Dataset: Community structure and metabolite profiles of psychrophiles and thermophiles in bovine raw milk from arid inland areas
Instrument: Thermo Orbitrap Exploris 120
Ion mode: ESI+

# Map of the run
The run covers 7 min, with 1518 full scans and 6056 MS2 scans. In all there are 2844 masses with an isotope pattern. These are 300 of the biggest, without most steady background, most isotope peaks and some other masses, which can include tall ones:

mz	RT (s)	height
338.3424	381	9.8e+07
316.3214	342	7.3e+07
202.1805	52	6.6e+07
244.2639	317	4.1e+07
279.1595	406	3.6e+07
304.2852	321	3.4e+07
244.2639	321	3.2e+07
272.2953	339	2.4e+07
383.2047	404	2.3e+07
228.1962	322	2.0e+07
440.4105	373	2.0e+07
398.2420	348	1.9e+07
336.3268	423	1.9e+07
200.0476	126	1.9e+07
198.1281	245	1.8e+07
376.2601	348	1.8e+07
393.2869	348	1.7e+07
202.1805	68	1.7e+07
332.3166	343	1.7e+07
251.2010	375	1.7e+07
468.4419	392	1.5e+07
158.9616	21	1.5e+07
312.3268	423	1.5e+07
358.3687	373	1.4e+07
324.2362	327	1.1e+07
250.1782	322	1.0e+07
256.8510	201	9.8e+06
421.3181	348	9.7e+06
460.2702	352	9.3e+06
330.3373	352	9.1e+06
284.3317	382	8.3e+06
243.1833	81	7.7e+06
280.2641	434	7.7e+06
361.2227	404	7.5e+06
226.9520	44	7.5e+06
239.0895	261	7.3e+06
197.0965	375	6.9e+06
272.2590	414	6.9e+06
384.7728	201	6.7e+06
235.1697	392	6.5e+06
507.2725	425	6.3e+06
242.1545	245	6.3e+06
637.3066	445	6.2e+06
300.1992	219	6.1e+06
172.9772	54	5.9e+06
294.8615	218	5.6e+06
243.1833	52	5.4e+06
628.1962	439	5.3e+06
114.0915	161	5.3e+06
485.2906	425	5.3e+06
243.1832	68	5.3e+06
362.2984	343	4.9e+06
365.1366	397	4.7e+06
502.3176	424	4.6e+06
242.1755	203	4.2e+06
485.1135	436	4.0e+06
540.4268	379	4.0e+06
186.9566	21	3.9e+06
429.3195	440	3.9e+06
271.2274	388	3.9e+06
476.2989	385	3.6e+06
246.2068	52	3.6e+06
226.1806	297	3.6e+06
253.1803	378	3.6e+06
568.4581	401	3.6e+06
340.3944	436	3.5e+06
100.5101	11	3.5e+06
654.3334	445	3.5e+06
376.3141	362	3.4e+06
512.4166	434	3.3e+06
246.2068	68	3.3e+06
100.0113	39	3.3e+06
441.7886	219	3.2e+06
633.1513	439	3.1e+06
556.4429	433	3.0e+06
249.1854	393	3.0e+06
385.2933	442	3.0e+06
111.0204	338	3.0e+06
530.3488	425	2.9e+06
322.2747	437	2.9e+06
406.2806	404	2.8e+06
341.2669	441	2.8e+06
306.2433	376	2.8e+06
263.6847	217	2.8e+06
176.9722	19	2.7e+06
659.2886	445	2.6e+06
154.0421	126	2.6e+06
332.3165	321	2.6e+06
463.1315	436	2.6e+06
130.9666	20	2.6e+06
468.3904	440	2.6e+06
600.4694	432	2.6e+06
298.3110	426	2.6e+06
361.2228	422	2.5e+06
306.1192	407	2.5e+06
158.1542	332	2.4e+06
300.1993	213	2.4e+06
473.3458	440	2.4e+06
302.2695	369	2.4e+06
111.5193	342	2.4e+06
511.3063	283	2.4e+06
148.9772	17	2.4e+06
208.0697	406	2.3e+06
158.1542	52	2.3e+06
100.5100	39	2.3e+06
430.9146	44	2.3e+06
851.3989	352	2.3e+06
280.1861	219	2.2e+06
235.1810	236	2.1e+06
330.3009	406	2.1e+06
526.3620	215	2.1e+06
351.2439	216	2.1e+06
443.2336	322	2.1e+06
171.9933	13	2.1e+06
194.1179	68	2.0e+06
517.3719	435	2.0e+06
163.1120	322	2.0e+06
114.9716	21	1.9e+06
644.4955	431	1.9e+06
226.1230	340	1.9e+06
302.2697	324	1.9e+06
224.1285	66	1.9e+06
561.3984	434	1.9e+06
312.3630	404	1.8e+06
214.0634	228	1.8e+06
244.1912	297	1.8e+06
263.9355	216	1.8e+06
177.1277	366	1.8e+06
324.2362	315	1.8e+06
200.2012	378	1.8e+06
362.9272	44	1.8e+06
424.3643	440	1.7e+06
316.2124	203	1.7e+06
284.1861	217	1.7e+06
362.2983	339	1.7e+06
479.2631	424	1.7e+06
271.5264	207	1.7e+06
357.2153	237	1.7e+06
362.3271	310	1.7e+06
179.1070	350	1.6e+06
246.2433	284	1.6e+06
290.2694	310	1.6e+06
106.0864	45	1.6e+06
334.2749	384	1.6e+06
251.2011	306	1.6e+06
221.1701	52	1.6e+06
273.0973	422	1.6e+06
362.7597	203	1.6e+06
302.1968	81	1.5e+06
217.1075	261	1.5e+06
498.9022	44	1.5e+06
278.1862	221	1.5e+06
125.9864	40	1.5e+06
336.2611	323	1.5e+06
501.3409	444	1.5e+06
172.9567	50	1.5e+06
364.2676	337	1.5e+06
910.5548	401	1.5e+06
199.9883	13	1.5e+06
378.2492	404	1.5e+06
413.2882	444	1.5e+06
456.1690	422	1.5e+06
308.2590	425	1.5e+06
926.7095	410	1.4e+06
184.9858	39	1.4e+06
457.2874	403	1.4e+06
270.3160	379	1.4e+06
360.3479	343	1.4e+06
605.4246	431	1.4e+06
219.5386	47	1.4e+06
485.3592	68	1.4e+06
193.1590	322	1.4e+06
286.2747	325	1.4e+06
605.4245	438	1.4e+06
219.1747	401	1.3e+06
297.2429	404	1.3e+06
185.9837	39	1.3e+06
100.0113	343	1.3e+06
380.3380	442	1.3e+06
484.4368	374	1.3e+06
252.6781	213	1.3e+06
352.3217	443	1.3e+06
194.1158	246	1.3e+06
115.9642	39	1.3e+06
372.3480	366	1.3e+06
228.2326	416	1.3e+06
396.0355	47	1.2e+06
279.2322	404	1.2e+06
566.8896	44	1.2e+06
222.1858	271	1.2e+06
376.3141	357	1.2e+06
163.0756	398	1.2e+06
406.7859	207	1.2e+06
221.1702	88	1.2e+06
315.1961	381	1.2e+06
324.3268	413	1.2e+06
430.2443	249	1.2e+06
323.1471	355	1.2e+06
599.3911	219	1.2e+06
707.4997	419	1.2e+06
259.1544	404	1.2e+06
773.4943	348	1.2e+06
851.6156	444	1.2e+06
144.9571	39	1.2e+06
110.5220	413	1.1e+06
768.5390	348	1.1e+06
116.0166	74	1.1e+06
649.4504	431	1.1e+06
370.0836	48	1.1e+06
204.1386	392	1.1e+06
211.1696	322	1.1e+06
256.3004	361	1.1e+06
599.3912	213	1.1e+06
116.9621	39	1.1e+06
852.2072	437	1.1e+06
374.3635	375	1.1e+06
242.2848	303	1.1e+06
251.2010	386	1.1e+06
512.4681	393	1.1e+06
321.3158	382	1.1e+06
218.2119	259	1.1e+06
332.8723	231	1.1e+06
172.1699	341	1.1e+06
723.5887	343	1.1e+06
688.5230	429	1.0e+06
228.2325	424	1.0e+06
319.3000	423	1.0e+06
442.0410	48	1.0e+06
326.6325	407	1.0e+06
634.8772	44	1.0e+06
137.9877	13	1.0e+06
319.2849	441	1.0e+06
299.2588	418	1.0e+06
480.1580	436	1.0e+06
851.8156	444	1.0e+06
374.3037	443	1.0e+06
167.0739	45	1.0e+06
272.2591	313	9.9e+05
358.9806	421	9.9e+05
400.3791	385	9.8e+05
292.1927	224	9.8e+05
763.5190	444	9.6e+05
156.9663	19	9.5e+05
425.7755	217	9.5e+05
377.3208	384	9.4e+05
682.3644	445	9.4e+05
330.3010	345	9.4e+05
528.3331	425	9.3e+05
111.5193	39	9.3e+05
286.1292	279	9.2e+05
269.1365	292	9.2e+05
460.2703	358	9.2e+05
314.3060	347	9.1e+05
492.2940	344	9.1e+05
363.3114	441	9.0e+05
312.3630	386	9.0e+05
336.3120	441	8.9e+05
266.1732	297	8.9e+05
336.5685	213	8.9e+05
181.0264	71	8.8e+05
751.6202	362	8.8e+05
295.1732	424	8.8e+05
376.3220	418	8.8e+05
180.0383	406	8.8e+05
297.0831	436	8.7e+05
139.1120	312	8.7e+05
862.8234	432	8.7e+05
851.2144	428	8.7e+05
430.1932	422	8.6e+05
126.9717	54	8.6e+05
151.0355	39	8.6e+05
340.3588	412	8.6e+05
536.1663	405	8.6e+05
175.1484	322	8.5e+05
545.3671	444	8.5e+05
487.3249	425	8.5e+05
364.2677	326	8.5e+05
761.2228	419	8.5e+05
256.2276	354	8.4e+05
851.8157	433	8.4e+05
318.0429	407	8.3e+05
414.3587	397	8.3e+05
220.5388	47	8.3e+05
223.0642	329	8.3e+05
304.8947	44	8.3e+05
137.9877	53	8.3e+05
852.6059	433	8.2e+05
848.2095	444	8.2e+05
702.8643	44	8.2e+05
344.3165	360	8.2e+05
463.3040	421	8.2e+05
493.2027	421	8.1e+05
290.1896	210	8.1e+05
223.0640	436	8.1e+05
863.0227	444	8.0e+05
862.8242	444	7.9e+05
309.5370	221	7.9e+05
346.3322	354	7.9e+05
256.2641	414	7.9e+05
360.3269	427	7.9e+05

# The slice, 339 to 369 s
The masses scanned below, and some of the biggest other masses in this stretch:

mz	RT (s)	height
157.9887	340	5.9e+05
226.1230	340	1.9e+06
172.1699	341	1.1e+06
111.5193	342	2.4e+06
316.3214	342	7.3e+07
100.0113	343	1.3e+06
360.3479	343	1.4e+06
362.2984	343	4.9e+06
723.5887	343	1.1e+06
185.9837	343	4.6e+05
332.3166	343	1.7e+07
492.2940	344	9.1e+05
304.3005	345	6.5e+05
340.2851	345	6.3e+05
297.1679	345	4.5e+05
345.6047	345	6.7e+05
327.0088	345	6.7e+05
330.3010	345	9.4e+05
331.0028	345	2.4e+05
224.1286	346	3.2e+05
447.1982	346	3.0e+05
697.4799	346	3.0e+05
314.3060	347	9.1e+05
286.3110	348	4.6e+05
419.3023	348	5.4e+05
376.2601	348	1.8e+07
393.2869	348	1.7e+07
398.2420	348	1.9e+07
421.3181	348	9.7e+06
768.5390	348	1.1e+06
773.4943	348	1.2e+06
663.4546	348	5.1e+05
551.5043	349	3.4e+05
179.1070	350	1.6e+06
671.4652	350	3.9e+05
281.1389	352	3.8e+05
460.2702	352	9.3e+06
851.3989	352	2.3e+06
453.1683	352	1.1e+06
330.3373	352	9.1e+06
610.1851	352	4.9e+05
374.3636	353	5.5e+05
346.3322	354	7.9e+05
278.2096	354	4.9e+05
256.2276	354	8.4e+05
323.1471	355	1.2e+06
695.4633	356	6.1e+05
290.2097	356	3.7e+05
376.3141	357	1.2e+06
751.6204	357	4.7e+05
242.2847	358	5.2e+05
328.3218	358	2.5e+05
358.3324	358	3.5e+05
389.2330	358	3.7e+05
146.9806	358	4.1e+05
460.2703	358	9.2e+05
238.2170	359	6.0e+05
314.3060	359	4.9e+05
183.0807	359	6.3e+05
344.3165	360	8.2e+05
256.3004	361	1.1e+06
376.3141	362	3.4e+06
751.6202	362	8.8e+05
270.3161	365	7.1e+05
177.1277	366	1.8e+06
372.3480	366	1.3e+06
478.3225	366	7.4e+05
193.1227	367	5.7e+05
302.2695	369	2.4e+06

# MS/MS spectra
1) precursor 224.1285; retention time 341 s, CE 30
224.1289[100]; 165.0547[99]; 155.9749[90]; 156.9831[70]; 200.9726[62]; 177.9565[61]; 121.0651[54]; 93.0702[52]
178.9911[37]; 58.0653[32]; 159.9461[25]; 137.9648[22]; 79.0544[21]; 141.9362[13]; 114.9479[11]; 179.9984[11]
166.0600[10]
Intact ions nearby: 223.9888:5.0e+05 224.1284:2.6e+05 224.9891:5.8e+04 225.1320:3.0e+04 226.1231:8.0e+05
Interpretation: Best ion formula, uncertain: C12H18NO3+. Some main peaks are unassigned, so the spectrum may be mixed. The spectrum may be mixed.

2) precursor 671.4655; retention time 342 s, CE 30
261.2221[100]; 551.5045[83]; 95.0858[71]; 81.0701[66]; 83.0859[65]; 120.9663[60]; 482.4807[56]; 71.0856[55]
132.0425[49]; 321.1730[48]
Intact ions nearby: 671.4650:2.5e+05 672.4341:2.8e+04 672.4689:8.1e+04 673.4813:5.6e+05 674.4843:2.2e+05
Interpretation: C37H68O8P+; most likely C37H67O8P as [M+H]+. No structure assigned. (p = 0.92). Likely class: Glycerophospholipids. This scan alone may not settle the call.
Peak assignments:
551.5045 = C35H67O4+ (loss of C2HO4P)
261.2221 = C18H29O+
95.0858 = C7H11+
83.0859 = C6H11+
81.0701 = C6H9+
71.0856 = C5H11+

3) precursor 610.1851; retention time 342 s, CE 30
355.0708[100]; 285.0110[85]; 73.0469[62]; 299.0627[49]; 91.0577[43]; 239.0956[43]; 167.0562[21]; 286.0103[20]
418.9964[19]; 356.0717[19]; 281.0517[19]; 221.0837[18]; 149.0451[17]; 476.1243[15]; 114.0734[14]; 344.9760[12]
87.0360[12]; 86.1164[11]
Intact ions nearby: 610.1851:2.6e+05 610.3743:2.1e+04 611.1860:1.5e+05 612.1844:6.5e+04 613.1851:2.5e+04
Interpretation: No formula scored well. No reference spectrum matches.

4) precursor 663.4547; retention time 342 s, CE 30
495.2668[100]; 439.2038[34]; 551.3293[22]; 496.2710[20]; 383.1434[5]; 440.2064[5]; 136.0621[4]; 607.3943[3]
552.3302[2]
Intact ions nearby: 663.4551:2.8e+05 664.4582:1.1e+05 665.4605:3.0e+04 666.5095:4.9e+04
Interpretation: [M+H]+ of C42H63O4P, probably Tris(2,4-di-tert-butylphenyl)phosphate, CC(C)(C)c1ccc(OP(=O)(Oc2ccc(C(C)(C)C)cc2C(C)(C)C)Oc2ccc(C(C)(C)C)cc2C(C)(C)C)c(C(C)(C)C)c1. (p = 0.82). Likely class: Organic phosphoric acids and derivatives.
Possible structures for C42H63O4P [M+H]+ (probability):
Tris(2,4-di-tert-butylphenyl)phosphate, CC(C)(C)c1ccc(OP(=O)(Oc2ccc(C(C)(C)C)cc2C(C)(C)C)Oc2ccc(C(C)(C)C)cc2C(C)(C)C)c(C(C)(C)C)c1: 0.82
something else: 0.18
Peak assignments:
551.3293 = C34H48O4P+ (loss of C8H16)
495.2668 = C30H40O4P+ (loss of C12H24)
439.2038 = C26H32O4P+

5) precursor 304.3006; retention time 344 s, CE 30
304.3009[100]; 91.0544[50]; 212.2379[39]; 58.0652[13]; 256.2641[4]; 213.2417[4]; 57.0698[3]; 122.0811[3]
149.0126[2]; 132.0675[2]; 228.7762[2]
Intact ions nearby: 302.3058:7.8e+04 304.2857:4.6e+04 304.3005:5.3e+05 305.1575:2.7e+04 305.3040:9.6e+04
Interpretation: Benzododecinium, CCCCCCCCCCCC[N+](C)(C)Cc1ccccc1 or a close isomer (C21H38N, [M]+). (p = 0.95). Likely class: Benzene and substituted derivatives.
Peak assignments:
304.3009 = precursor
212.2379 = C14H30N+ (loss of C7H8)
91.0544 = C7H7+
58.0652 = C3H8N+
57.0698 = C4H9+

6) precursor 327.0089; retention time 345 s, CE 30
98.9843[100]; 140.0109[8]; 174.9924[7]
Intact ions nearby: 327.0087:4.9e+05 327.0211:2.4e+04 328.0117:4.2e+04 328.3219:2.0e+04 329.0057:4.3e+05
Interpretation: Ion formula C9H19Cl3O4P+; adduct and structure open. (p = 0.98). Likely class: Organic phosphoric acids and derivatives.
Possible structures for C9H18Cl3O4P [M+H]+ (probability):
Tris(1-chloro-2-propyl)phosphate, CC(CCl)OP(=O)(OC(C)CCl)OC(C)CCl: 0.28
bis(1-chloropropan-2-yl) 2-chloropropyl phosphate, CC(Cl)COP(=O)(OC(C)CCl)OC(C)CCl: 0.05
Tris(2-chloropropyl) phosphate, CC(Cl)COP(=O)(OCC(C)Cl)OCC(C)Cl: 0.04
something else: 0.63

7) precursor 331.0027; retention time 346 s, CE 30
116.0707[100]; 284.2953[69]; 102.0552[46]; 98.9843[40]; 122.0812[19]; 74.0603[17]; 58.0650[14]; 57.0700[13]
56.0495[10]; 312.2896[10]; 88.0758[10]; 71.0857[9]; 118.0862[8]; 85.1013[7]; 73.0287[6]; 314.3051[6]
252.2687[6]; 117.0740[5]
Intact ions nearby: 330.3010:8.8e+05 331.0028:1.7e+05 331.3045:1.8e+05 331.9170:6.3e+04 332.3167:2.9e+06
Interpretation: No formula scored well. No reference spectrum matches. The spectrum may be mixed.

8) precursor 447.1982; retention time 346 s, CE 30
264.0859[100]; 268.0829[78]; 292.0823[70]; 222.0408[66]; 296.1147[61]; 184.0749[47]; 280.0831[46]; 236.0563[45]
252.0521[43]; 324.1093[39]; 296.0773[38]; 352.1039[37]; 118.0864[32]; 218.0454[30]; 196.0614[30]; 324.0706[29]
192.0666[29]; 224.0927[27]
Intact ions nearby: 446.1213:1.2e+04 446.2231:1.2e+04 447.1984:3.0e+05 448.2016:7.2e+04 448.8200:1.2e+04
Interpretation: No formula scored well. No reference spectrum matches.

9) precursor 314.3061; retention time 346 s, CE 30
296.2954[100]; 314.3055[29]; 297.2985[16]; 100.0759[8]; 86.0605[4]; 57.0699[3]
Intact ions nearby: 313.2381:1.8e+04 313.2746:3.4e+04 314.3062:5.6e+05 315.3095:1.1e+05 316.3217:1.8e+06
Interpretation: C19H40NO2+; most likely C19H39NO2 as [M+H]+. No structure assigned. (p = 0.90).
Peak assignments:
314.3055 = precursor
296.2954 = C19H38NO+ (loss of H2O)
100.0759 = C5H10NO+
86.0605 = C4H8NO+

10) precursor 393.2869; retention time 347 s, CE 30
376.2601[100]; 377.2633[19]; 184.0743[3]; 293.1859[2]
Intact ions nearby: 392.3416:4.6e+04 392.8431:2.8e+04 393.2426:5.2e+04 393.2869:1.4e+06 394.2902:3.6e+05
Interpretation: [M+NH4]+ of C21H33N3O3; best candidate, uncertain: CC(C)(C)C(=O)Nc1cc(NC(=O)C(C)(C)C)cc(NC(=O)C(C)(C)C)c1. Another ion of the same compound would help confirm this. (p = 0.68).
Peak assignments:
376.2601 = C21H34N3O3+ (loss of NH3)

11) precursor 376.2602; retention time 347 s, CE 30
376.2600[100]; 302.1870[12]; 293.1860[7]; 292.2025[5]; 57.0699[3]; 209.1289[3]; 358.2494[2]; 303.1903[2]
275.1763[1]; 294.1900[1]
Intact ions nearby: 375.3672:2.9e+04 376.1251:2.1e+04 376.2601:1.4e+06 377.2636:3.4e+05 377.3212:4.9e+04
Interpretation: Appears at about the same time as scan 10, and the two masses fit one molecule, C21H33N3O3, as [M+NH4]+ there and [M+H]+ here. So this ion is probably C21H34N3O3+.
Peak assignments:
376.2600 = precursor
358.2494 = C21H32N3O2+ (loss of H2O)
302.1870 = C17H24N3O2+ (loss of C4H10O)
293.1860 = C16H25N2O3+ (loss of C5H9N)
292.2025 = C16H26N3O2+ (loss of C5H8O)
275.1763 = C16H23N2O2+ (loss of C5H11NO)
209.1289 = C11H17N2O2+ (loss of C10H17NO)
57.0699 = C4H9+

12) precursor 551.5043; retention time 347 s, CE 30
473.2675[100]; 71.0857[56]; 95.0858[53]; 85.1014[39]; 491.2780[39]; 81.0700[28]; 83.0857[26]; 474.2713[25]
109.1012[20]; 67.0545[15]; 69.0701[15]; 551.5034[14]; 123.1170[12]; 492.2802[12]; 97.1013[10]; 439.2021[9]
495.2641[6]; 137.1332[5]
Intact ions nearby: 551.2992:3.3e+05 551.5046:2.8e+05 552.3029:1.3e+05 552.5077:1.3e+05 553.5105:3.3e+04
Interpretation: Ion formula C35H67O4+; adduct and structure open. (p = 1.00) Likely class: Glycerolipids. The spectrum may be mixed.
Peak assignments:
551.5034 = precursor
137.1332 = C10H17+
123.1170 = C9H15+
109.1012 = C8H13+
97.1013 = C7H13+
95.0858 = C7H11+
85.1014 = C6H13+
83.0857 = C6H11+
81.0700 = C6H9+
71.0857 = C5H11+
69.0701 = C5H9+
67.0545 = C5H7+

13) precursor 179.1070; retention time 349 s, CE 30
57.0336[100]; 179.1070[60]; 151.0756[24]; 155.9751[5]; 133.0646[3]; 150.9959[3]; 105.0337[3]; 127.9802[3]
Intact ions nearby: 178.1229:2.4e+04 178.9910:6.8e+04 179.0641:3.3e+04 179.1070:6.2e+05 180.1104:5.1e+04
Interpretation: C11H15O2+; most likely C11H14O2 as [M+H]+. No structure assigned. (p = 0.96).
Possible structures for C11H14O2 [M+H]+ (probability):
1-(4-ethoxyphenyl)propan-1-one, CCOc1ccc(C(=O)CC)cc1: 0.19
5-phenylvaleric acid, O=C(O)CCCCc1ccccc1: 0.05
something else: 0.76
Peak assignments:
179.1070 = precursor
151.0756 = C9H11O2+ (loss of C2H4)
57.0336 = C3H5O+ (loss of C8H10O)

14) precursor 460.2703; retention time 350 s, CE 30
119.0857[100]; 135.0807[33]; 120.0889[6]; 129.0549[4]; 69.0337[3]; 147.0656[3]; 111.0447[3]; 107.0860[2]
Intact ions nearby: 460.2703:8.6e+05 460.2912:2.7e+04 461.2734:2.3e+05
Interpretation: Precursor ion composition C26H38NO6+; no structure assigned.
Peak assignments:
135.0807 = C9H11O+
129.0549 = C6H9O3+
119.0857 = C9H11+

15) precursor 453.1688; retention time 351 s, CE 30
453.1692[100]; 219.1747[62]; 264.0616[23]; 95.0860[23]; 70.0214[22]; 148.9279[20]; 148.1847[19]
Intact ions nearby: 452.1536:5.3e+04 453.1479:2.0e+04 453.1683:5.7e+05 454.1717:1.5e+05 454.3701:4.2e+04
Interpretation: Ion formula C24H30KO6+; adduct and structure open. Another ion of the same compound would help confirm this. (p = 0.93).
Peak assignments:
453.1692 = precursor
219.1747 = C15H23O+
95.0860 = C7H11+

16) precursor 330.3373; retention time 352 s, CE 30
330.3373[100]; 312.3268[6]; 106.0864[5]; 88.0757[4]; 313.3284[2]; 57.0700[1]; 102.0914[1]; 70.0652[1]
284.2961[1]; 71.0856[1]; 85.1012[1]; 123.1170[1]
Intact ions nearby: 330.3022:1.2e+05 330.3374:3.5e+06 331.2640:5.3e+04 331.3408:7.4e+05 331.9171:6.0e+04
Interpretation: Ion formula C20H44NO2+; adduct and structure open. Possibly formed in the source. (p = 1.00).
Peak assignments:
330.3373 = precursor
312.3268 = C20H42NO+ (loss of H2O)
284.2961 = C18H38NO+ (loss of C2H6O)
123.1170 = C9H15+
85.1012 = C6H13+
71.0856 = C5H11+
57.0700 = C4H9+

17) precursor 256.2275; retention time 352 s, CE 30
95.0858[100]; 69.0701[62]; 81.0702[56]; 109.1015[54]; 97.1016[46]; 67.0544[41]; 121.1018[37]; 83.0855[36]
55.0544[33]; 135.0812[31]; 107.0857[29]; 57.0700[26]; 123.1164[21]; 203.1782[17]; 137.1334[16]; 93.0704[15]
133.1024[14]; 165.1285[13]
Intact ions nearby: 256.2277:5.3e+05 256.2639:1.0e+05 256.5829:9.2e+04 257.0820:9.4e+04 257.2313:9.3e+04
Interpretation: C15H30NO2+; most likely C15H26O2 as [M+NH4]+. No structure assigned. (p = 0.85).
Peak assignments:
137.1334 = C10H17+ (loss of C5H13NO2)
135.0812 = C9H11O+
123.1164 = C9H15+ (loss of C6H15NO2)
121.1018 = C9H13+
109.1015 = C8H13+ (loss of C7H17NO2)
107.0857 = C8H11+
97.1016 = C7H13+ (loss of C8H17NO2)
95.0858 = C7H11+ (loss of C8H19NO2)
93.0704 = C7H9+
83.0855 = C6H11+ (loss of C9H19NO2)
81.0702 = C6H9+ (loss of C9H21NO2)
69.0701 = C5H9+ (loss of C10H21NO2)
67.0544 = C5H7+ (loss of C10H23NO2)
57.0700 = C4H9+ (loss of C11H21NO2)
55.0544 = C4H7+

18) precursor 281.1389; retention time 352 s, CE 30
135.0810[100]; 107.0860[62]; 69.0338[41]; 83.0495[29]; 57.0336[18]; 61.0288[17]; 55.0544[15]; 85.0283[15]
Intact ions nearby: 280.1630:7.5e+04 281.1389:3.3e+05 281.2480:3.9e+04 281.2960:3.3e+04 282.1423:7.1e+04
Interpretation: Ion formula C15H21O5+; adduct and structure open. (p = 1.00).
Possible structures for C15H22O6 [M+H-H2O]+ (probability):
Cc1ccc(C2OC(CO)C(O)C(C(O)CO)O2)cc1C: 0.27
Cc1ccc(C2OCC(O)C(C(O)C(O)CO)O2)cc1C: 0.09
Cc1ccc(C2OCC(O)C(C(O)C(O)CO)O2)c(C)c1: 0.07
something else: 0.57
Peak assignments:
135.0810 = C9H11O+ (loss of C6H10O4)
107.0860 = C8H11+ (loss of C7H10O5)
85.0283 = C4H5O2+ (loss of C11H16O3)
83.0495 = C5H7O+ (loss of C10H14O4)
69.0338 = C4H5O+
61.0288 = C2H5O2+
57.0336 = C3H5O+
55.0544 = C4H7+

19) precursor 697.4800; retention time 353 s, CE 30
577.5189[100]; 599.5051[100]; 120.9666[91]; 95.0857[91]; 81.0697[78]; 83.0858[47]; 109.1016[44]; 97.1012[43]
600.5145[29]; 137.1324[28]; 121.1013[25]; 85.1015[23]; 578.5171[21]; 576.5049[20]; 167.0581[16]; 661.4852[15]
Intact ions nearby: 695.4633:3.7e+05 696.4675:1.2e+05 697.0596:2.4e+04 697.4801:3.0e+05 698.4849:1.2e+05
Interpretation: Tentatively the lipid PA 36:4 (C39H69O8P, [M+H]+). This scan alone may not settle the call. (p = 0.53).
Peak assignments:
599.5051 = C39H67O4+ (loss of H3PO4)
577.5189 = C37H69O4+ (loss of C2HO4P)
137.1324 = C10H17+
121.1013 = C9H13+
109.1016 = C8H13+
97.1012 = C7H13+
95.0857 = C7H11+
85.1015 = C6H13+
83.0858 = C6H11+
81.0697 = C6H9+

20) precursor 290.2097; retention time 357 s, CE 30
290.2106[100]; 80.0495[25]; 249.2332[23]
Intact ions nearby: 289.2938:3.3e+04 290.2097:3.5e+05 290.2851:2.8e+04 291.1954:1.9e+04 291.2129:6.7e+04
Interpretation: Ion formula C16H29NNaO2+; adduct and structure open. Another ion of the same compound would help confirm this. (p = 0.96).
Peak assignments:
290.2106 = precursor
80.0495 = C5H6N+

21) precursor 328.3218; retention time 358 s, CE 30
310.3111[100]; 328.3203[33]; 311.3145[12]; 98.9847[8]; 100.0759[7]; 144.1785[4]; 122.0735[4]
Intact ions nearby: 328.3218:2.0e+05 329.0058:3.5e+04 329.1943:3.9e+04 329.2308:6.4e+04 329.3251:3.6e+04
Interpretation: C20H42NO2+; most likely C20H41NO2 as [M+H]+. No structure assigned. (p = 0.86).
Peak assignments:
328.3203 = precursor
310.3111 = C20H40NO+ (loss of H2O)
100.0759 = C5H10NO+

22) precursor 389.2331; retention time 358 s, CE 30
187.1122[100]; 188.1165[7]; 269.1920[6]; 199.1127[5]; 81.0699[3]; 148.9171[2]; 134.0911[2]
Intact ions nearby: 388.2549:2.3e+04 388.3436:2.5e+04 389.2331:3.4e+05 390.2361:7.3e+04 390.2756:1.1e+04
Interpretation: C23H33O5+; most likely C23H32O5 as [M+H]+. No structure assigned. (p = 0.98). Likely class: Prenol lipids.
Possible structures for C23H32O5 [M+H]+ (probability):
CC(C)c1ccc2c(c1)C(=O)CC1C(C)(C(=O)OCC(O)CO)CCCC21C (in silico): 0.06
CC(C)c1ccc2c(c1)C(=O)CC1C(C)(C(=O)OC(CO)CO)CCCC21C (in silico): 0.04
something else: 0.90
Peak assignments:
199.1127 = C14H15O+ (loss of C9H18O4)
187.1122 = C13H15O+

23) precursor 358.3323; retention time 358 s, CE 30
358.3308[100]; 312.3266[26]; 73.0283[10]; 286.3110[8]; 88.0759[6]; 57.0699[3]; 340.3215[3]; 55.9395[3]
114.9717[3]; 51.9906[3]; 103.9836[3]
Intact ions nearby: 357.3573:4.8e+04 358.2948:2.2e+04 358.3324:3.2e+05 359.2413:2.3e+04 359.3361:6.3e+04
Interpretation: Ion formula C21H44NO3+; adduct and structure open. (p = 0.95).
Peak assignments:
358.3308 = precursor
340.3215 = C21H42NO2+ (loss of H2O)
312.3266 = C20H42NO+ (loss of CH2O2)
286.3110 = C18H40NO+ (loss of C3H4O2)
88.0759 = C4H10NO+
73.0283 = C3H5O2+
57.0699 = C4H9+

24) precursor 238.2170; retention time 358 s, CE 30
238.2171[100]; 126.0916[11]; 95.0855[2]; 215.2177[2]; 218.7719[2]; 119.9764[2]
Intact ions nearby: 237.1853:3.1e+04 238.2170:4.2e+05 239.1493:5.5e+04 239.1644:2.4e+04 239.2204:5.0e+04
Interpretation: Ion formula C15H28NO+; adduct and structure open. (p = 0.99).
Peak assignments:
238.2171 = precursor
126.0916 = C7H12NO+ (loss of C8H16)
95.0855 = C7H11+ (loss of C8H17NO)

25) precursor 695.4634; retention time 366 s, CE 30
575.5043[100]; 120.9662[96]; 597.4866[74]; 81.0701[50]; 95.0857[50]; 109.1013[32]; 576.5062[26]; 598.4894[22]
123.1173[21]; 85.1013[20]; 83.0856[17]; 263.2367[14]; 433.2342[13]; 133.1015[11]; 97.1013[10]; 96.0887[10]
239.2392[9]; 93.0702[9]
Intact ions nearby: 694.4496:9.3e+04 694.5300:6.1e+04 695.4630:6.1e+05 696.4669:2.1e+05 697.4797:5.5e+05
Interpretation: Ion formula C37H69NaO8P+; adduct and structure open. (p = 0.97). Likely class: Glycerophospholipids.
Peak assignments:
597.4866 = C37H66NaO4+ (loss of H3PO4)
433.2342 = C19H39NaO7P+
263.2367 = C18H31O+
133.1015 = C10H13+
123.1173 = C9H15+
109.1013 = C8H13+
97.1013 = C7H13+
95.0857 = C7H11+
93.0702 = C7H9+
85.1013 = C6H13+
83.0856 = C6H11+
81.0701 = C6H9+

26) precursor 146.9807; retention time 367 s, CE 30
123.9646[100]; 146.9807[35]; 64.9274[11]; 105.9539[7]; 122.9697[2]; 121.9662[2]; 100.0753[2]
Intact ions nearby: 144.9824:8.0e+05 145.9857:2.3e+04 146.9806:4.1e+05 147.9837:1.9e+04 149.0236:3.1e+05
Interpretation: Probably not a sample metabolite as such: magnesium adduct ion, MgC2H4N2O2Cl+. (p = 0.69)

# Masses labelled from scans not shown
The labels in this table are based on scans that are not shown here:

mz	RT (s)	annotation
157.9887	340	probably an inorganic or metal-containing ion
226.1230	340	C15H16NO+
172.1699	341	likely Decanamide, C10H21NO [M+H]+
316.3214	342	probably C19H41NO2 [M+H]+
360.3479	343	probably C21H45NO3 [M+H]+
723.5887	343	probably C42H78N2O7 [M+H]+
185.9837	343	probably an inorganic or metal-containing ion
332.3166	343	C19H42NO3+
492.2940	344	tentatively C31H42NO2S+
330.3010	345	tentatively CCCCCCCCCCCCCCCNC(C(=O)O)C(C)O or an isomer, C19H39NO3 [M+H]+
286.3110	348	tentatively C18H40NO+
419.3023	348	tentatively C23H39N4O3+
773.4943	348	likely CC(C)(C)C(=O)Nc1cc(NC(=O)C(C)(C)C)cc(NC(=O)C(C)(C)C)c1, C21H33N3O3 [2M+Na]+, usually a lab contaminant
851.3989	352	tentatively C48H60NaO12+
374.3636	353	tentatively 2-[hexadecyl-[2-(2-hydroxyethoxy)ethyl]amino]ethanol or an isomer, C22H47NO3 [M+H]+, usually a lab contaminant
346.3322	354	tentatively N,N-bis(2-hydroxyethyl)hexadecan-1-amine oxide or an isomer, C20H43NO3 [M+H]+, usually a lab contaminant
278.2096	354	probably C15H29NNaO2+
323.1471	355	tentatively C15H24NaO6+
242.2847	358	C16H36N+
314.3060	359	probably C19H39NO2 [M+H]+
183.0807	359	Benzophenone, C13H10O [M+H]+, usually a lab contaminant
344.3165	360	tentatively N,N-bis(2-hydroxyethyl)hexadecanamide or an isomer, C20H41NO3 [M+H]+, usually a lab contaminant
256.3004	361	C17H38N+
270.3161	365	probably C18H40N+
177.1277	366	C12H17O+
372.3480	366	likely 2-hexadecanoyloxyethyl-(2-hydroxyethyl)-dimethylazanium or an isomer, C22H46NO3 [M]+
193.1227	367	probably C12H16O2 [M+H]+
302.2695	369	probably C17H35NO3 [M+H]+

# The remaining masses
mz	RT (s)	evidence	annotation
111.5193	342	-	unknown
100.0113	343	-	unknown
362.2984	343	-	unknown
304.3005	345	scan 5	Benzododecinium or an isomer, C21H38N [M]+, usually a lab contaminant
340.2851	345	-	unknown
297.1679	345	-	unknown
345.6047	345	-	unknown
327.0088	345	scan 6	C9H19Cl3O4P+
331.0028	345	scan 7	unknown
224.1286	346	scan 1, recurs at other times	tentatively C12H18NO3+ (the spectrum may be mixed) (perhaps background, or a peak's tail)
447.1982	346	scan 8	unknown
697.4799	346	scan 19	tentatively PA 36:4, C39H69O8P [M+H]+
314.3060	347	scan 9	probably C19H39NO2 [M+H]+
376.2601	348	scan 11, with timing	probably [M+H]+ of the molecule that gives 773.4943 (C21H33N3O3), usually a lab contaminant
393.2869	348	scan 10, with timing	probably [M+NH4]+ of the molecule that gives 773.4943 (C21H33N3O3), usually a lab contaminant
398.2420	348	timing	probably [M+Na]+ of the molecule that gives 773.4943 (C21H33N3O3), usually a lab contaminant
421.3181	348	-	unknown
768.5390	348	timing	probably [2M+NH4]+ of the molecule that gives 773.4943 (C21H33N3O3), usually a lab contaminant
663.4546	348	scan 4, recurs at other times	likely Tris(2,4-di-tert-butylphenyl)phosphate, C42H63O4P [M+H]+, usually a lab contaminant (perhaps background, or a peak's tail)
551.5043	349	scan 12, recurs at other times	C35H67O4+ (the spectrum may be mixed) (perhaps background, or a peak's tail)
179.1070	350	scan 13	probably C11H14O2 [M+H]+
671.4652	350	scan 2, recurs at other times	probably C37H67O8P [M+H]+ (perhaps background, or a peak's tail)
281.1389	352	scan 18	C15H21O5+
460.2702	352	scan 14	C26H38NO6+
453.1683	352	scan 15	probably C24H30KO6+
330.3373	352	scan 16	C20H44NO2+
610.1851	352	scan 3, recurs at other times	unknown (perhaps background, or a peak's tail)
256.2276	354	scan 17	probably C15H26O2 [M+NH4]+
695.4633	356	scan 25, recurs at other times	C37H69NaO8P+ (perhaps background, or a peak's tail)
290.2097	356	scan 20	probably C16H29NNaO2+
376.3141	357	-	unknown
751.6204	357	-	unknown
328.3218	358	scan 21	probably C20H41NO2 [M+H]+
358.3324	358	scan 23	C21H44NO3+
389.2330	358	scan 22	probably C23H32O5 [M+H]+
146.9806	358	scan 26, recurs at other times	probably a magnesium adduct ion (perhaps background, or a peak's tail)
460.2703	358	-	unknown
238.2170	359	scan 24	C15H28NO+
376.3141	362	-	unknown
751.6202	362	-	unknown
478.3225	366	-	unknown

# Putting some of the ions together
- At 348 s, 5 masses probably come from one molecule, likely CC(C)(C)C(=O)Nc1cc(NC(=O)C(C)(C)C)cc(NC(=O)C(C)(C)C)c1 (C21H33N3O3), usually a lab contaminant: 773.4943 [2M+Na]+, 376.2601 [M+H]+, 398.2420 [M+Na]+, 393.2869 [M+NH4]+ and 768.5390 [2M+NH4]+.